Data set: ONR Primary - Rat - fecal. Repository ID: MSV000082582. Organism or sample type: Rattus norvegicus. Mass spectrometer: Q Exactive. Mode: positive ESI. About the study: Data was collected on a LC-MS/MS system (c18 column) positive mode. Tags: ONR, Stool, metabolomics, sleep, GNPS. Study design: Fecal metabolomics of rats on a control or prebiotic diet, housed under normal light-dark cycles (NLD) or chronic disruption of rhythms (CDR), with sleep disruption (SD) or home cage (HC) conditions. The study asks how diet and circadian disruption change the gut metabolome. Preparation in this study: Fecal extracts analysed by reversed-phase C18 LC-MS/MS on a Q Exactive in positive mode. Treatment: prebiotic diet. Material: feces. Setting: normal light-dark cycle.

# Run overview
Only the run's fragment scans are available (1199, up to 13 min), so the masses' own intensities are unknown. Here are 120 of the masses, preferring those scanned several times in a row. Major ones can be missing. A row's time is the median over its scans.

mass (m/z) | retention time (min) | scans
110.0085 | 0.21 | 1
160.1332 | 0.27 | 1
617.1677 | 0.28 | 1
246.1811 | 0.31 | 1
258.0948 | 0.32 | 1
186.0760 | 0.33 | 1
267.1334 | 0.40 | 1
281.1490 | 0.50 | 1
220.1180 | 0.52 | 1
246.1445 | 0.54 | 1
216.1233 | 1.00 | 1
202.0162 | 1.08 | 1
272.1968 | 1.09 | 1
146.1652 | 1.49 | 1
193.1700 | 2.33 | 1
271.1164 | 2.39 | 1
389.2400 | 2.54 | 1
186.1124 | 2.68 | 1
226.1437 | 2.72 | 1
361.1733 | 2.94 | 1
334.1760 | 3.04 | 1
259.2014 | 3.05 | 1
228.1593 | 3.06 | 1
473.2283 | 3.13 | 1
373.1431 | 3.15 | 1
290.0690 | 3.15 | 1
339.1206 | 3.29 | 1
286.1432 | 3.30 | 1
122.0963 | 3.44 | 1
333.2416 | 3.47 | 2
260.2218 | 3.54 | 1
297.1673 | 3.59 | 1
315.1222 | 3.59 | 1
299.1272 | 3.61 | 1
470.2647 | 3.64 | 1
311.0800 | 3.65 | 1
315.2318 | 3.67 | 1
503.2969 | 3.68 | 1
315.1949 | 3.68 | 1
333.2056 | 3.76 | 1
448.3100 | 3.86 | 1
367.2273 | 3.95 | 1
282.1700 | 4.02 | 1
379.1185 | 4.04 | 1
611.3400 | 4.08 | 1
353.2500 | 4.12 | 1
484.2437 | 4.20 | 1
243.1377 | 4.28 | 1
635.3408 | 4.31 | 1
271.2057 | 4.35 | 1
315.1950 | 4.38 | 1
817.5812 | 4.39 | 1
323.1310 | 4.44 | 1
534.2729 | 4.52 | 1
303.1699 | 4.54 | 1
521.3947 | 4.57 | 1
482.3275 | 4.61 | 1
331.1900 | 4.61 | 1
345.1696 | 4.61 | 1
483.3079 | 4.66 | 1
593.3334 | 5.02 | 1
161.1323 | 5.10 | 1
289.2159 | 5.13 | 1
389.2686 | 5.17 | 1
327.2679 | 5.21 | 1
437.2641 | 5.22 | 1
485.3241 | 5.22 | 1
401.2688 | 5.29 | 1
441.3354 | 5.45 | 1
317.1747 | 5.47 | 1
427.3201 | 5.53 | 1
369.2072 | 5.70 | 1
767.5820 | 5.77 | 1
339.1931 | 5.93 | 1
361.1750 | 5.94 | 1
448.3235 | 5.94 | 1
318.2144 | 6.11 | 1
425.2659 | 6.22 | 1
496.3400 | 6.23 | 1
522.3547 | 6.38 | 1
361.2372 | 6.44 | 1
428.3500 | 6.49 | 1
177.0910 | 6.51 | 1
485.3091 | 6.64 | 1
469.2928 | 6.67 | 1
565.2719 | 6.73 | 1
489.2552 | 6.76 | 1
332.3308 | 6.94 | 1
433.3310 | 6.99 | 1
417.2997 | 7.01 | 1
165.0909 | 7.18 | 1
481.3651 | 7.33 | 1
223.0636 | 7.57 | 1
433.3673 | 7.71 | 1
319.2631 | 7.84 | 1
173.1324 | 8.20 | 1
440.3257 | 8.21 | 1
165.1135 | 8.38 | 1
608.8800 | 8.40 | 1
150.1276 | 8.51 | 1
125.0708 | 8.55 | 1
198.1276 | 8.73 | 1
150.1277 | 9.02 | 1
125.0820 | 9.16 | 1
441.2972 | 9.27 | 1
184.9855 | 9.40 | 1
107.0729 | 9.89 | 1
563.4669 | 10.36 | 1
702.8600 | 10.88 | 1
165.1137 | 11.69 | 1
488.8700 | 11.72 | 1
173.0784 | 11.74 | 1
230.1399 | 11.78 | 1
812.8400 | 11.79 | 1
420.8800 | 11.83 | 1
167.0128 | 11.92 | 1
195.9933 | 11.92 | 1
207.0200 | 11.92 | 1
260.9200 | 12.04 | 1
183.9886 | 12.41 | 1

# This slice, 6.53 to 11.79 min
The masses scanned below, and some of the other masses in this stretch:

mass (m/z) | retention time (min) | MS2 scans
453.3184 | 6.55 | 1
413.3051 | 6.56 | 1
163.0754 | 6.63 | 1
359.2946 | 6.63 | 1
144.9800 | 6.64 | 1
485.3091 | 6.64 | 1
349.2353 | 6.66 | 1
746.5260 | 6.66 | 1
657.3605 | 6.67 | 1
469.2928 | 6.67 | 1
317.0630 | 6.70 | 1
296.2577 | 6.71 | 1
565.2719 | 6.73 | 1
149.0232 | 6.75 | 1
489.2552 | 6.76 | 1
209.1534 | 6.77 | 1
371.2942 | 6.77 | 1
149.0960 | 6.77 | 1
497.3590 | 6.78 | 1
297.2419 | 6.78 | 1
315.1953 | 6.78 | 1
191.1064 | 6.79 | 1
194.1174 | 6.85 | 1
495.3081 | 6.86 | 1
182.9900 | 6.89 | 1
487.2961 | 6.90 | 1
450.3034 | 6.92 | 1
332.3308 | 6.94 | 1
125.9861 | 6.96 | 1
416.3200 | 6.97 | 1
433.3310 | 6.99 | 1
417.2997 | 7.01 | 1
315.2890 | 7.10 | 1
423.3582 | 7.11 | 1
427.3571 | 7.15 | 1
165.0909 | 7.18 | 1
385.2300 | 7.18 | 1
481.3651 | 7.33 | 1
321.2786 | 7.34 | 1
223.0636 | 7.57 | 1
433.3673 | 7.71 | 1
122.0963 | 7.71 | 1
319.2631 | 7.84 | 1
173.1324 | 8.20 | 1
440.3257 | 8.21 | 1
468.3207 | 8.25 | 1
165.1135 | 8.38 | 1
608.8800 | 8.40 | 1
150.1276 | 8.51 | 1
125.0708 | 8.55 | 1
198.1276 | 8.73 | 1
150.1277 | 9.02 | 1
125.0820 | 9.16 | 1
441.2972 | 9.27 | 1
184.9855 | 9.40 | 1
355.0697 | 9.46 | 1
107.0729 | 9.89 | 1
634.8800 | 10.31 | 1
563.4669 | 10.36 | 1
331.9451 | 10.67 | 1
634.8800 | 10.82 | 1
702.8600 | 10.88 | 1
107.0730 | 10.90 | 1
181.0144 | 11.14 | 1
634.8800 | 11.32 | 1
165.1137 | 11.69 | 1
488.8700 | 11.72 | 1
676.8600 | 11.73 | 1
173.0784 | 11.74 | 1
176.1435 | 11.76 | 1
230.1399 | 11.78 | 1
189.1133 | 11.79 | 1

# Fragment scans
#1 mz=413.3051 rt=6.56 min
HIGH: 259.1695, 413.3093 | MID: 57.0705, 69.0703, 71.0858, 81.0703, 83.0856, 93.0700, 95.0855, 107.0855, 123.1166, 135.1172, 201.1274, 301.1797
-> Ranked ion formulas (unconfirmed): C27H41O3+ 0.76. If C27H41O3+: assigned product ions: 301.1797 C19H25O3+, 259.1695 C17H23O2+, 201.1274 C14H17O+, 135.1172 C10H15+, 123.1166 C9H15+, 107.0855 C8H11+, 95.0855 C7H11+, 93.0700 C7H9+, 83.0856 C6H11+, 81.0703 C6H9+, 71.0858 C5H11+, 69.0703 C5H9+, 57.0705 C4H9+.

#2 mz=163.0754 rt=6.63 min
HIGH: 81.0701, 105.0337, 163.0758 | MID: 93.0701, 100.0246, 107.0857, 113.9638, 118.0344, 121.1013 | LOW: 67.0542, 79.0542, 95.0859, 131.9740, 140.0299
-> C10H11O2+; most likely C10H10O2 as [M+H]+. No structure assigned.
Assigned peaks:
- 79.0542 = C6H7+ (loss of C4H4O2)
- 81.0701 = C6H9+ (loss of C4H2O2)
- 93.0701 = C7H9+ (loss of C3H2O2)
- 105.0337 = C7H5O+ (loss of C3H6O)
- 107.0857 = C8H11+ (loss of C2O2)
- 163.0758 = C10H11O2+ (precursor)
Ranked candidates for C10H10O2 [M+H]+:
- Allyl benzoate, C=CCOC(=O)c1ccccc1: 32%
- 1-(7-methoxycyclohepta-1,3,4,6-tetraen-1-yl)ethanone, COC1=CC=C=CC=C1C(C)=O: 12%
- 3a-methylcyclohepta[b]furan-3-one, CC12C=CC=CC=C1OCC2=O: 12%
- other: 44%

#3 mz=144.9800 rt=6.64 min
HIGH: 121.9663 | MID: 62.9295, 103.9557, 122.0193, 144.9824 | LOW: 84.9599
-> Reads as inorganic or metal-containing ion.

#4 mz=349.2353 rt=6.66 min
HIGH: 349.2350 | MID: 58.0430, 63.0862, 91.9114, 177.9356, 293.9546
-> Ion formula probably C19H34NaO4+. A better scan would help confirm this.

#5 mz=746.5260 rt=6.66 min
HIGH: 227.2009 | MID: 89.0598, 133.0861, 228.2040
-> Likely CCCCCCCCCCCC(=O)OCCOCCOCCOCCOCCOCCOCCOCCOCCOCCOCCOCCO or a close isomer (C36H72O14, [M+NH4]+).
Assigned peaks:
- 89.0598 = C4H9O2+
- 133.0861 = C6H13O3+
- 227.2009 = C14H27O2+

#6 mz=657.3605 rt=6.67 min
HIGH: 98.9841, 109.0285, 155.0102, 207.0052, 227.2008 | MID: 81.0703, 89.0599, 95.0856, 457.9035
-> Ranked ion formulas (unconfirmed): C35H54NaO10+ 0.53. If right, neutral C35H54O10, [M+Na]+. If C35H54NaO10+: fragment formulas: 227.2008 C14H27O2+, 109.0285 C6H5O2+, 95.0856 C7H11+, 81.0703 C6H9+.

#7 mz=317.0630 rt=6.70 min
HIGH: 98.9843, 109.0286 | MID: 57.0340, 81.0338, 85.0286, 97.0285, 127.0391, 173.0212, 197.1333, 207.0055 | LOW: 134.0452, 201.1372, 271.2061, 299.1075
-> Composition C9H18O10P+; not identified further.
Assigned peaks:
- 57.0340 = C3H5O+
- 81.0338 = C5H5O+
- 85.0286 = C4H5O2+
- 97.0285 = C5H5O2+
- 98.9843 = H4O4P+
- 109.0286 = C6H5O2+
- 127.0391 = C6H7O3+
- 173.0212 = C3H10O6P+ (loss of C6H8O4)
- 207.0055 = C6H8O6P+

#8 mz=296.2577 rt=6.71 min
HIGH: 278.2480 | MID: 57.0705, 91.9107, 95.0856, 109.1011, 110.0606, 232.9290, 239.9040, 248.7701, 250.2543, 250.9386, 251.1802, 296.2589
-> C18H34NO2+; most likely C18H33NO2 as [M+H]+. No structure assigned.
Assigned peaks:
- 57.0705 = C4H9+
- 95.0856 = C7H11+
- 109.1011 = C8H13+ (loss of C10H21NO2)
- 110.0606 = C6H8NO+ (loss of C12H26O)
- 278.2480 = C18H32NO+ (loss of H2O)
- 296.2589 = C18H34NO2+ (precursor)

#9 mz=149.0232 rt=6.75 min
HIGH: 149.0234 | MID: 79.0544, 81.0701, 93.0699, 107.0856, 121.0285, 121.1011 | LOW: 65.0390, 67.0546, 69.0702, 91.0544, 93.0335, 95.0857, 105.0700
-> Composition C8H5O3+; not identified further.

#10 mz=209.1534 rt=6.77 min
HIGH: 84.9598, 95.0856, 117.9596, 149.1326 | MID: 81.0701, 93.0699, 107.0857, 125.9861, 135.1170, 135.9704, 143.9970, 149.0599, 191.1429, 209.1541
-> Composition C13H21O2+; not identified further.

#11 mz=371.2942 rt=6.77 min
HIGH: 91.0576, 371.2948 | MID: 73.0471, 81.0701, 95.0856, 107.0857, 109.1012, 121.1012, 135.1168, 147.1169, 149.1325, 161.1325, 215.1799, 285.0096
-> Composition C25H39O2+; not identified further. Likely class: Steroids and steroid derivatives.
Assigned peaks:
- 81.0701 = C6H9+
- 95.0856 = C7H11+
- 107.0857 = C8H11+
- 109.1012 = C8H13+
- 121.1012 = C9H13+
- 135.1168 = C10H15+
- 147.1169 = C11H15+
- 149.1325 = C11H17+
- 161.1325 = C12H17+
- 215.1799 = C16H23+ (loss of C9H16O2)
- 371.2948 = C25H39O2+ (precursor)

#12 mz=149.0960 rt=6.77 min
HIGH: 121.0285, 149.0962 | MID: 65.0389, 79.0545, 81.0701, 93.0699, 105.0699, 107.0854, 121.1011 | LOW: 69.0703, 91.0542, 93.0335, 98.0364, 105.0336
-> Composition C10H13O+; not identified further.
Assigned peaks:
- 65.0389 = C5H5+ (loss of C5H8O)
- 69.0703 = C5H9+ (loss of C5H4O)
- 79.0545 = C6H7+ (loss of C4H6O)
- 81.0701 = C6H9+ (loss of C4H4O)
- 91.0542 = C7H7+ (loss of C3H6O)
- 93.0335 = C6H5O+ (loss of C4H8)
- 93.0699 = C7H9+ (loss of C3H4O)
- 105.0699 = C8H9+ (loss of C2H4O)
- 107.0854 = C8H11+ (loss of C2H2O)
- 121.1011 = C9H13+ (loss of CO)
- 149.0962 = C10H13O+ (precursor)
Ranked candidates for C10H14O2 [M+H-H2O]+:
- Perillic acid, C=C(C)C1CC=C(C(=O)O)CC1: 46%
- other: 54%

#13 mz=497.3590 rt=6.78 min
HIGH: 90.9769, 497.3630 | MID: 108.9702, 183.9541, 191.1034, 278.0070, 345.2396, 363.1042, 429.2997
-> Ion formula probably C30H50NaO4+. A better scan would help confirm this.

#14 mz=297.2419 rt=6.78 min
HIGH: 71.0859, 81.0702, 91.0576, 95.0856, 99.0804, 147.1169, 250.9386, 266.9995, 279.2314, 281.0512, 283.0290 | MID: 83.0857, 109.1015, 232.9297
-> Ion formula probably C18H33O3+. Some main peaks are unassigned, so the spectrum may be mixed.

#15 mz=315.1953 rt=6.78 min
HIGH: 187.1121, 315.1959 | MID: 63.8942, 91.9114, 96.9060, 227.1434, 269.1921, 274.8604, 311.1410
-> [M+H]+ of C20H26O3; best candidate, uncertain: CC(C)c1ccc2c(c1)C(=O)CC1C(C)(C(=O)O)CCCC21C. Likely class: Prenol lipids. A better scan would help confirm this.
Assigned peaks:
- 187.1121 = C13H15O+ (loss of C7H12O2)
- 227.1434 = C16H19O+ (loss of C4H8O2)
- 315.1959 = C20H27O3+ (precursor)
Ranked candidates for C20H26O3 [M+H]+:
- CC(C)c1ccc2c(c1)C(=O)CC1C(C)(C(=O)O)CCCC21C: 66%
- 12-Oxograndiflorenic acid, C=C1CC23CCC4C(C)(C(=O)O)CCCC4(C)C2=CC(=O)C1C3: 9%
- CCc1c(C)ccc2c1C(=O)CC1C(C)(C(=O)O)CCCC21C: 5%
- other: 20%

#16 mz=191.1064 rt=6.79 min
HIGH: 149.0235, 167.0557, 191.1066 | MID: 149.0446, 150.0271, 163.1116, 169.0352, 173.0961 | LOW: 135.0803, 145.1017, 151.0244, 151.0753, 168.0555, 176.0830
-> Ion formula probably C12H15O2+. A better scan would help confirm this.

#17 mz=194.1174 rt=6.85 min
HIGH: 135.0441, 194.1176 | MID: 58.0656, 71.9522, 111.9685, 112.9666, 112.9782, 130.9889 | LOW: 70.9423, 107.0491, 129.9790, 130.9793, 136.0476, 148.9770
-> C11H16NO2+; most likely C11H16NO2 as [M]+. No structure assigned.
Assigned peaks:
- 58.0656 = C3H8N+ (loss of C8H8O2)
- 107.0491 = C7H7O+ (loss of C4H9NO)
- 135.0441 = C8H7O2+ (loss of C3H9N)
- 194.1176 = C11H16NO2+ (precursor)
Ranked candidates for C11H16NO2 [M]+:
- (4-carboxyphenyl)methyl-trimethylazanium, C[N+](C)(C)Cc1ccc(C(=O)O)cc1: 48%
- (3-carboxyphenyl)methyl-trimethylazanium, C[N+](C)(C)Cc1cccc(C(=O)O)c1: 3%
- other: 49%

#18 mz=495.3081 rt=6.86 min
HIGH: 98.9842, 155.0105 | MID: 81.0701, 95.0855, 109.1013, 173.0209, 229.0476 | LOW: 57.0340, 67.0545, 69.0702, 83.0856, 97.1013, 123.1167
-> C24H48O8P+; most likely C24H47O8P as [M+H]+. No structure assigned.
Assigned peaks:
- 81.0701 = C6H9+
- 95.0855 = C7H11+
- 97.1013 = C7H13+
- 98.9842 = H4O4P+
- 109.1013 = C8H13+
- 155.0105 = C3H8O5P+
- 173.0209 = C3H10O6P+
- 229.0476 = C6H14O7P+

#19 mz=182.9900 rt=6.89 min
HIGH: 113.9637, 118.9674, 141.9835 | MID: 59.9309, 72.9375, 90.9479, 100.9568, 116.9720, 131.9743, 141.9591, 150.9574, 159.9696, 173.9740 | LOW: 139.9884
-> Reads as inorganic or metal-containing ion.

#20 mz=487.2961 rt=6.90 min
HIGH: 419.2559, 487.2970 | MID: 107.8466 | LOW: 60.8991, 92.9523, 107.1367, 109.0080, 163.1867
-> Ion formula probably C26H44N2NaO3S+. This ion alone may not settle the call.

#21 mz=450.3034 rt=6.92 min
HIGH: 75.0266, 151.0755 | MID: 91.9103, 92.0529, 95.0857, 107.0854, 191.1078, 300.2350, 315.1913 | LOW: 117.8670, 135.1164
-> C26H44NO3S+; most likely C26H43NO3S as [M+H]+. No structure assigned.
Assigned peaks:
- 75.0266 = C3H7S+
- 92.0529 = C3H10NS+
- 95.0857 = C7H11+
- 107.0854 = C8H11+
- 135.1164 = C10H15+
- 151.0755 = C9H11O2+
- 191.1078 = C12H15O2+
- 300.2350 = C17H34NOS+ (loss of C9H10O2)

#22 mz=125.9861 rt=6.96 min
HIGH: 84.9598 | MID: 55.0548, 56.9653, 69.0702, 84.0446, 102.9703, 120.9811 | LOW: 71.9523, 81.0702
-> Reads as calcium adduct ion (CaC3H4NO2+).

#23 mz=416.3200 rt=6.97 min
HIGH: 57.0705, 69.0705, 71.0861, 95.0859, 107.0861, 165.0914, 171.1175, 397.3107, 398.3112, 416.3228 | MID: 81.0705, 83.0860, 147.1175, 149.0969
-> Precursor loses H2O to 398.3112. Low-mass fragments fit 171.1175 C13H15+, 149.0969 C10H13O+, 147.1175 C11H15+, 107.0861 C8H11+, 95.0859 C7H11+, 83.0860 C6H11+, 81.0705 C6H9+, 71.0861 C5H11+, 69.0705 C5H9+, 57.0705 C4H9+.

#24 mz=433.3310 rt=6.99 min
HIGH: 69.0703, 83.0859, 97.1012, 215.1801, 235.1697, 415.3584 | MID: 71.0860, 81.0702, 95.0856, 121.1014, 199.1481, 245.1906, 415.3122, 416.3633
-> Composition C27H45O4+; not identified further. A better scan would help confirm this.
Assigned peaks:
- 69.0703 = C5H9+
- 71.0860 = C5H11+
- 81.0702 = C6H9+
- 83.0859 = C6H11+
- 95.0856 = C7H11+
- 97.1012 = C7H13+
- 121.1014 = C9H13+
- 199.1481 = C15H19+
- 215.1801 = C16H23+
- 235.1697 = C15H23O2+ (loss of C12H22O2)
- 245.1906 = C17H25O+ (loss of C10H20O3)

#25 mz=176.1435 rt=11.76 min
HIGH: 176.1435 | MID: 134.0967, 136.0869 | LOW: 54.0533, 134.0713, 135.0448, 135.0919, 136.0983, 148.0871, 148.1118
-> Composition C12H18N+; not identified further.
Assigned peaks:
- 134.0967 = C9H12N+ (loss of C3H6)
- 148.1118 = C10H14N+ (loss of C2H4)
- 176.1435 = C12H18N+ (precursor)

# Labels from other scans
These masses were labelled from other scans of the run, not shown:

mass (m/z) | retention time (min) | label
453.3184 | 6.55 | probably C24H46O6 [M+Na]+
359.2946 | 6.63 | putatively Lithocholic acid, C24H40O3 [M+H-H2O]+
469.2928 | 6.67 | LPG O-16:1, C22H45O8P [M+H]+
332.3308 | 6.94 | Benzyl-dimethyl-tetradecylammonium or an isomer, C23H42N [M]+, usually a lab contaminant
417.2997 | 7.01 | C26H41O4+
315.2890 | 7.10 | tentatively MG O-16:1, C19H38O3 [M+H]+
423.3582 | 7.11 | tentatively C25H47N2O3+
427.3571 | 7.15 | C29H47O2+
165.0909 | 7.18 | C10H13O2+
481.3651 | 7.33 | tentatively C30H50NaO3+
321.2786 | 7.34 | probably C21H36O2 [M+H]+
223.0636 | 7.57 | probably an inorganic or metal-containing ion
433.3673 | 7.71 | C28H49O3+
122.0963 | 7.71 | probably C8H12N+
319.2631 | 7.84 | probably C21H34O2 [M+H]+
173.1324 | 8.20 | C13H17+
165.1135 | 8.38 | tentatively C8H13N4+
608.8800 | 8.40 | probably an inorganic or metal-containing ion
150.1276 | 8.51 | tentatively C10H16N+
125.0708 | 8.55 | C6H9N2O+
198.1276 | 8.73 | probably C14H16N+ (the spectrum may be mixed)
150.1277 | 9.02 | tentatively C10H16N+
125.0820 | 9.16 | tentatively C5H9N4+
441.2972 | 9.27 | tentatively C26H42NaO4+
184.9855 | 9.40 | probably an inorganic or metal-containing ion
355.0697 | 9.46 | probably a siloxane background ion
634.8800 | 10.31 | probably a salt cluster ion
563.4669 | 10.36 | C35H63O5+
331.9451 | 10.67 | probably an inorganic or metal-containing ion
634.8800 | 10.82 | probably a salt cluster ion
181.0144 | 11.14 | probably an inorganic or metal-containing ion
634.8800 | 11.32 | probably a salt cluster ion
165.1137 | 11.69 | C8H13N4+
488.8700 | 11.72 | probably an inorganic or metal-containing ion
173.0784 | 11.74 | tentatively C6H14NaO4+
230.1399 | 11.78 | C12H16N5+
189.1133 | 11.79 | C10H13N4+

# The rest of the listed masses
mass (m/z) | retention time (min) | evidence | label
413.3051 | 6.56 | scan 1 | unassigned
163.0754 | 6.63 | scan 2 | probably C10H10O2 [M+H]+
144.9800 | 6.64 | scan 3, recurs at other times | probably an inorganic or metal-containing ion (perhaps background, or a peak's tail)
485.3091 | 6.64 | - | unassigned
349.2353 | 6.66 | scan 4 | tentatively C19H34NaO4+
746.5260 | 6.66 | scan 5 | likely CCCCCCCCCCCC(=O)OCCOCCOCCOCCOCCOCCOCCOCCOCCOCCOCCOCCO or an isomer, C36H72O14 [M+NH4]+, usually a lab contaminant
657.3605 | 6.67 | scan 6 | unassigned
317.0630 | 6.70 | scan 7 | C9H18O10P+
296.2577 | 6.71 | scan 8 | probably C18H33NO2 [M+H]+
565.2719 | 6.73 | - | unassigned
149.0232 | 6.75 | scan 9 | probably C8H5O3+
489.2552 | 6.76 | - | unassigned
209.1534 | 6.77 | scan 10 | probably C13H21O2+
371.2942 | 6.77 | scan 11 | C25H39O2+
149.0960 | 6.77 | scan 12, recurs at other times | C10H13O+ (perhaps background, or a peak's tail)
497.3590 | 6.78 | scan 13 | tentatively C30H50NaO4+
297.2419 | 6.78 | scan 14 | tentatively C18H33O3+ (the spectrum may be mixed)
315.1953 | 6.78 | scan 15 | tentatively CC(C)c1ccc2c(c1)C(=O)CC1C(C)(C(=O)O)CCCC21C, C20H26O3 [M+H]+
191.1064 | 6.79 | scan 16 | tentatively C12H15O2+
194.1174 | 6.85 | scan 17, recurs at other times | probably C11H16NO2 [M]+ (perhaps background, or a peak's tail)
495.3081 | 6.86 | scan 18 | probably C24H47O8P [M+H]+
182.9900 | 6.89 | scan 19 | probably an inorganic or metal-containing ion
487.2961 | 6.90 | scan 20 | tentatively C26H44N2NaO3S+
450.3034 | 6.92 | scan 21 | probably C26H43NO3S [M+H]+
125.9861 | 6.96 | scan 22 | probably a calcium adduct ion
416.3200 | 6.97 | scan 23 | unassigned
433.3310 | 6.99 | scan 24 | probably C27H45O4+
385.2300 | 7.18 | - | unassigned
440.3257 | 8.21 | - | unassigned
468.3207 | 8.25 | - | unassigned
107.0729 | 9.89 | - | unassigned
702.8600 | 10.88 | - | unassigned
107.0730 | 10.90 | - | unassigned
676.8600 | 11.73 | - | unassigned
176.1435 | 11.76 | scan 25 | C12H18N+